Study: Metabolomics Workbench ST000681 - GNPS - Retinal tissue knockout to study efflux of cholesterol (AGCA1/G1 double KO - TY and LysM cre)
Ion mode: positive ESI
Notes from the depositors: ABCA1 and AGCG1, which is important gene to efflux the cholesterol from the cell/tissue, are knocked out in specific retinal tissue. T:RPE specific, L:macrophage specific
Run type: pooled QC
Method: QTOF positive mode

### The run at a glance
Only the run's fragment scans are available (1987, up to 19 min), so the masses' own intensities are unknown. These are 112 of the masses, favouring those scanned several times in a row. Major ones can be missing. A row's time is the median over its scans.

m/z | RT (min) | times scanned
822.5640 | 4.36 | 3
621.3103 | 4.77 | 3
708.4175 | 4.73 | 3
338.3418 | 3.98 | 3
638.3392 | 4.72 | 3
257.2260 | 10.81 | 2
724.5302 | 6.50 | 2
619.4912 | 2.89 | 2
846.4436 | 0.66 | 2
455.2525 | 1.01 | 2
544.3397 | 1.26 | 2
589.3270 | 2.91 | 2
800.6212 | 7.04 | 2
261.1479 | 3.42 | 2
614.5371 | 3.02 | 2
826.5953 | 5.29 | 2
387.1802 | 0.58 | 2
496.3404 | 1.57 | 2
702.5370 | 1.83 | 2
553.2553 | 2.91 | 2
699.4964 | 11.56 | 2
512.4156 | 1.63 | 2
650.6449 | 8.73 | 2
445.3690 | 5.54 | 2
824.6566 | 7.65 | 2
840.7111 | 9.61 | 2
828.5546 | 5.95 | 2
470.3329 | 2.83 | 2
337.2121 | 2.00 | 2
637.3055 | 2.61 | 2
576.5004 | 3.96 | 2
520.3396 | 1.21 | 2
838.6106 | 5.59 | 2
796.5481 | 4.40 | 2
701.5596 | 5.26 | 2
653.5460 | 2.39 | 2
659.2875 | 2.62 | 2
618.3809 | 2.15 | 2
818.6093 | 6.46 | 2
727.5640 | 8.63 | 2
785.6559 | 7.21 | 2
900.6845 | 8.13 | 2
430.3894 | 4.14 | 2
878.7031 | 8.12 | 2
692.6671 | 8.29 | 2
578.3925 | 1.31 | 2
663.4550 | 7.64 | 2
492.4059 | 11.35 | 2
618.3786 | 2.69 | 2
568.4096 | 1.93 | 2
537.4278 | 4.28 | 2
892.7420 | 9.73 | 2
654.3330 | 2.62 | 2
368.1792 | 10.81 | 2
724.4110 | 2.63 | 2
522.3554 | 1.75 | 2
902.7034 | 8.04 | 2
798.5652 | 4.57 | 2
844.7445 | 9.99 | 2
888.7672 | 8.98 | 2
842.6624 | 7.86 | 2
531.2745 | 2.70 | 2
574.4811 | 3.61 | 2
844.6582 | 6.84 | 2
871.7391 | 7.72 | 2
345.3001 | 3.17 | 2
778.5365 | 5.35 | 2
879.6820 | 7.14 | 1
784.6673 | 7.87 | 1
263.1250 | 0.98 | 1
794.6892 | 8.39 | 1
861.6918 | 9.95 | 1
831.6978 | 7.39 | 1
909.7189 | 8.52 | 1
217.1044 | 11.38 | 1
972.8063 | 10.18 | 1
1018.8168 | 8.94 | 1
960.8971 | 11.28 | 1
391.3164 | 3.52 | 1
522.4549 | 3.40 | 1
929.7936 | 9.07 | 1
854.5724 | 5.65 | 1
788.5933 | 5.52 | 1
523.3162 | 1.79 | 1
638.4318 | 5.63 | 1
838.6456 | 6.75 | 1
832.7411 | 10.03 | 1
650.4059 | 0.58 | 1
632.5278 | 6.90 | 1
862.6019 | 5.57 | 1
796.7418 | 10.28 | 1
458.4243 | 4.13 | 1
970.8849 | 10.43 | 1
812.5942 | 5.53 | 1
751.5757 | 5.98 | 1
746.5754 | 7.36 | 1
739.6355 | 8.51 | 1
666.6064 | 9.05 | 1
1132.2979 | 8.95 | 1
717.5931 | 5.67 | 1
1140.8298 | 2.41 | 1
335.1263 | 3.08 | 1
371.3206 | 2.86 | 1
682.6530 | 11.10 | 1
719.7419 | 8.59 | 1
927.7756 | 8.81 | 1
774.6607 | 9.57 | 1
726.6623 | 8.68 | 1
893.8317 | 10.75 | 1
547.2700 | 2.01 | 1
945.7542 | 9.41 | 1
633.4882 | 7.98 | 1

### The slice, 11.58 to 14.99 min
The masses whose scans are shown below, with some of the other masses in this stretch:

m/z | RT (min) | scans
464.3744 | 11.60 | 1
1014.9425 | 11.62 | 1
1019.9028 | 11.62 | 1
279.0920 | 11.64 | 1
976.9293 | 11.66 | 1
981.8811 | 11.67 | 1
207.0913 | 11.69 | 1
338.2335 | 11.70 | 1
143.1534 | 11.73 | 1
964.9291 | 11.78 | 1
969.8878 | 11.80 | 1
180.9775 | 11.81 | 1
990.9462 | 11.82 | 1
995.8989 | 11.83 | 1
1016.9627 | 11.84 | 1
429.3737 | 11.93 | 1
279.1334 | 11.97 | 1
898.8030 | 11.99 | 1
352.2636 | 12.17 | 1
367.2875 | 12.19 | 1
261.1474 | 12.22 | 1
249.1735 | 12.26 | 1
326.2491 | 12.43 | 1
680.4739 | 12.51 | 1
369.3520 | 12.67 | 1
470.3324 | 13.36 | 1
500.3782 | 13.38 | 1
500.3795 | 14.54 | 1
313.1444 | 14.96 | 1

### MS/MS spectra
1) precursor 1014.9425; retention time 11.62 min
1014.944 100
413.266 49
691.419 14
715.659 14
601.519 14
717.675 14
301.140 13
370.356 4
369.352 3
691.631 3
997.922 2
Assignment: Level 3: TG 62:3 | C65H120O6 | [M+NH4]+. Only the total of carbons and double bonds is known.
Annotated peaks: 1014.944: C65H124NO6+ precursor; 717.675: C47H89O4+; 715.659: C47H87O4+; 601.519: C39H69O4+; 413.266: C26H37O4+; 369.352: C27H45+; 301.140: C18H21O4+

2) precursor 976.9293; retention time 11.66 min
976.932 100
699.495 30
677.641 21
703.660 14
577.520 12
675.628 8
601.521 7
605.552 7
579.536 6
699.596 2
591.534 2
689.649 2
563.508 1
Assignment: Lipid: TG 59:1 (C62H118O6, [M+NH4]+).
Annotated peaks: 976.932: C62H122NO6+ precursor; 703.660: C46H87O4+; 677.641: C44H85O4+; 675.628: C44H83O4+; 605.552: C39H73O4+; 591.534: C38H71O4+; 579.536: C37H71O4+; 577.520: C37H69O4+

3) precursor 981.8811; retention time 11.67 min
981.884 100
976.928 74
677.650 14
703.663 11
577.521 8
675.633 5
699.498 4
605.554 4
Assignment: Elutes with scan 2, and the two masses fit one molecule, C62H118O6, as [M+NH4]+ there and [M+Na]+ here. The ion is then C62H118NaO6+.

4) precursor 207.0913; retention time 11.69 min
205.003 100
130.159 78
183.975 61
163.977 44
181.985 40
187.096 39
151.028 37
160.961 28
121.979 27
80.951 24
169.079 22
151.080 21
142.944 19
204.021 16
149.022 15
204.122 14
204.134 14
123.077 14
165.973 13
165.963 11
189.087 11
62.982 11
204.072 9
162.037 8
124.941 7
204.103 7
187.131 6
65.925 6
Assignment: Mass differences fit C4H8 to 151.028.

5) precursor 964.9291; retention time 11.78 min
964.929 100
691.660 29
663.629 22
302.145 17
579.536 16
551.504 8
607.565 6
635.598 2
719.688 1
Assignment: triacylglycerol; TG 58:0; C61H118O6; [M+NH4]+.
Annotated peaks: 964.929: C61H122NO6+ precursor; 691.660: C45H87O4+; 663.629: C43H83O4+; 635.598: C41H79O4+; 607.565: C39H75O4+; 579.536: C37H71O4+; 551.504: C35H67O4+

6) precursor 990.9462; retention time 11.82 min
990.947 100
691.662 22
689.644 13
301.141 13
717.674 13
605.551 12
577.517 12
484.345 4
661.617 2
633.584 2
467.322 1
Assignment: Lipid: TG 60:1 (C63H120O6, [M+NH4]+). Sum composition; the individual chains are not resolved.
Annotated peaks: 990.947: C63H124NO6+ precursor; 717.674: C47H89O4+; 691.662: C45H87O4+; 689.644: C45H85O4+; 661.617: C43H81O4+; 633.584: C41H77O4+; 605.551: C39H73O4+; 577.517: C37H69O4+

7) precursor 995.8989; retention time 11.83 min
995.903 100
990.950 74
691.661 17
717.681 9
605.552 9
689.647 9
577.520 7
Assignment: Comes out with scan 6, and together they fit one molecule, C63H120O6, as [M+NH4]+ there and [M+Na]+ here. The ion is then C63H120NaO6+.

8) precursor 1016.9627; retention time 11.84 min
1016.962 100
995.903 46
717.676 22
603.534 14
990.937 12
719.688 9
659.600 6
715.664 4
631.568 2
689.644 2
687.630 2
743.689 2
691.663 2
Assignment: Ion formula C65H126NO6+; adduct and structure open. (p = 0.91).
Annotated peaks: 1016.962: C65H126NO6+ precursor; 990.937: C63H124NO6+ (C2H2 lost); 719.688: C47H91O4+; 717.676: C47H89O4+; 715.664: C47H87O4+; 689.644: C45H85O4+; 659.600: C43H79O4+; 631.568: C41H75O4+; 603.534: C39H71O4+

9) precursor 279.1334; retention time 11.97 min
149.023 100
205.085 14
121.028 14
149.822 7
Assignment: Candidate ion formulas, none certain: C14H19N2O4+, score 0.17.

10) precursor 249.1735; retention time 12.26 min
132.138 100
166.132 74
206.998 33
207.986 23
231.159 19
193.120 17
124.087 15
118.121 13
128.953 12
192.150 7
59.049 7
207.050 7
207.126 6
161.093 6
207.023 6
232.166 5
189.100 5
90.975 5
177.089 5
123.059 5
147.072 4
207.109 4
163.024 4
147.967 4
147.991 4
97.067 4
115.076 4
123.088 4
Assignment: By mass alone: 132.138 C7H18NO+, 59.049 C3H7O+.

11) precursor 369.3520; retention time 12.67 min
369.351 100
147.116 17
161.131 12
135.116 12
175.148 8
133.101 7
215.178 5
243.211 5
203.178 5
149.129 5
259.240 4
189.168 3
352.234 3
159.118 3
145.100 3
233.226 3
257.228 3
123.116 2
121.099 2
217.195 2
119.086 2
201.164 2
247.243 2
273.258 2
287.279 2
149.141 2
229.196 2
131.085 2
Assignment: Ion formula C27H45+; adduct and structure open. (p = 1.00). Likely class: Steroids and steroid derivatives.
Annotated peaks: 369.351: C27H45+ precursor; 273.258: C20H33+ (C7H12 lost); 259.240: C19H31+ (C8H14 lost); 257.228: C19H29+ (C8H16 lost); 247.243: C18H31+ (C9H14 lost); 243.211: C18H27+ (C9H18 lost); 233.226: C17H29+ (C10H16 lost); 229.196: C17H25+ (C10H20 lost); 217.195: C16H25+ (C11H20 lost); 215.178: C16H23+ (C11H22 lost); 203.178: C15H23+ (C12H22 lost); 201.164: C15H21+ (C12H24 lost); 175.148: C13H19+ (C14H26 lost); 161.131: C12H17+; 147.116: C11H15+; 145.100: C11H13+; 135.116: C10H15+; 133.101: C10H13+; 131.085: C10H11+; 123.116: C9H15+; 119.086: C9H11+

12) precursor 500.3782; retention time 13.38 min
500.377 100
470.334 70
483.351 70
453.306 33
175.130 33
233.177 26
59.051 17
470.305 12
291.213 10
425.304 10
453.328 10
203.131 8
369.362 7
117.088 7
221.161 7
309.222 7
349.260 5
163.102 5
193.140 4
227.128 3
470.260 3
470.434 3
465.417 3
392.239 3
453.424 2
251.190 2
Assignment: Mass differences fit NH3 to 483.351.

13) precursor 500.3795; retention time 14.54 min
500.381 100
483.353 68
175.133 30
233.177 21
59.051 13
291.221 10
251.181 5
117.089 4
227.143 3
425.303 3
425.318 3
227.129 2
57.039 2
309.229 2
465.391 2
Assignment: Ion formula C24H54NO9+; adduct and structure open. (p = 0.98). Likely class: Organooxygen compounds.
Annotated peaks: 500.381: C24H54NO9+ precursor; 483.353: C24H51O9+ (NH3 lost); 227.143: C16H19O+; 175.133: C9H19O3+

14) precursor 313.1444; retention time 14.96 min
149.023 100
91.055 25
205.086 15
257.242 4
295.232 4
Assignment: [M+H]+ of C19H20O4; probably Benzyl butyl phthalate, CCCCOC(=O)c1ccccc1C(=O)OCc1ccccc1 or a near isomer. (p = 0.79). Likely class: Benzene and substituted derivatives.
Possible structures for C19H20O4 [M+H]+ (probability): Benzyl butyl phthalate, CCCCOC(=O)c1ccccc1C(=O)OCc1ccccc1 0.44; none of these 0.56
Annotated peaks: 205.086: C12H13O3+ (C7H8O lost); 149.023: C8H5O3+ (C11H16O lost); 91.055: C7H7+

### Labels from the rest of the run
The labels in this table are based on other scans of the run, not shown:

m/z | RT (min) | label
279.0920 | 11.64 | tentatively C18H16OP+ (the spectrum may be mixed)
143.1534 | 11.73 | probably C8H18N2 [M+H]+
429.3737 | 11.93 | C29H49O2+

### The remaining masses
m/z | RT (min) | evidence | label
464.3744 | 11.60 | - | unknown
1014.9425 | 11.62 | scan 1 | TG 62:3, C65H120O6 [M+NH4]+
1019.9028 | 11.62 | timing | probably [M+Na]+ of the molecule that gives 1014.9425 (TG 62:3)
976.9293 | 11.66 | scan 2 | TG 59:1, C62H118O6 [M+NH4]+
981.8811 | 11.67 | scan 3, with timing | probably [M+Na]+ of the molecule that gives 976.9293 (TG 59:1)
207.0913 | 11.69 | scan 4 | unknown
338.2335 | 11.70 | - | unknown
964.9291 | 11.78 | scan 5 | TG 58:0, C61H118O6 [M+NH4]+
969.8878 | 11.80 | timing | probably [M+Na]+ of the molecule that gives 964.9291 (TG 58:0)
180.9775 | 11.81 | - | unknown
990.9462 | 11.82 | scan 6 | TG 60:1, C63H120O6 [M+NH4]+
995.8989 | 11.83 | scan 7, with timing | probably [M+Na]+ of the molecule that gives 990.9462 (TG 60:1)
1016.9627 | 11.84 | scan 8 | C65H126NO6+
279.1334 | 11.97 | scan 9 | unknown
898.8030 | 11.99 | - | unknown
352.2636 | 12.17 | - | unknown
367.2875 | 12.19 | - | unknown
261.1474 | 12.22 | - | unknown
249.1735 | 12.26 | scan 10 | unknown
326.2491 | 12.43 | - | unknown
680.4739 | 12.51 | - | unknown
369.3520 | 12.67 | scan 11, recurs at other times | C27H45+ (perhaps background, or a peak's tail)
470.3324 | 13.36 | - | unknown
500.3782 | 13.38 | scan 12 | unknown
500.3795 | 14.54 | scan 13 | C24H54NO9+
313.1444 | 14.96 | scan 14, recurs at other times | likely Benzyl butyl phthalate or an isomer, C19H20O4 [M+H]+, usually a lab contaminant (perhaps background, or a peak's tail)

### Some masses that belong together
- At 11.62 min, 2 masses probably come from one molecule, TG 62:3 (C65H120O6): 1014.9425 [M+NH4]+ and 1019.9028 [M+Na]+.
- At 11.66 min, 2 masses probably come from one molecule, TG 59:1 (C62H118O6): 976.9293 [M+NH4]+ and 981.8811 [M+Na]+.
- At 11.78 min, 2 masses probably come from one molecule, TG 58:0 (C61H118O6): 964.9291 [M+NH4]+ and 969.8878 [M+Na]+.
- At 11.82 min, 2 masses probably come from one molecule, TG 60:1 (C63H120O6): 990.9462 [M+NH4]+ and 995.8989 [M+Na]+.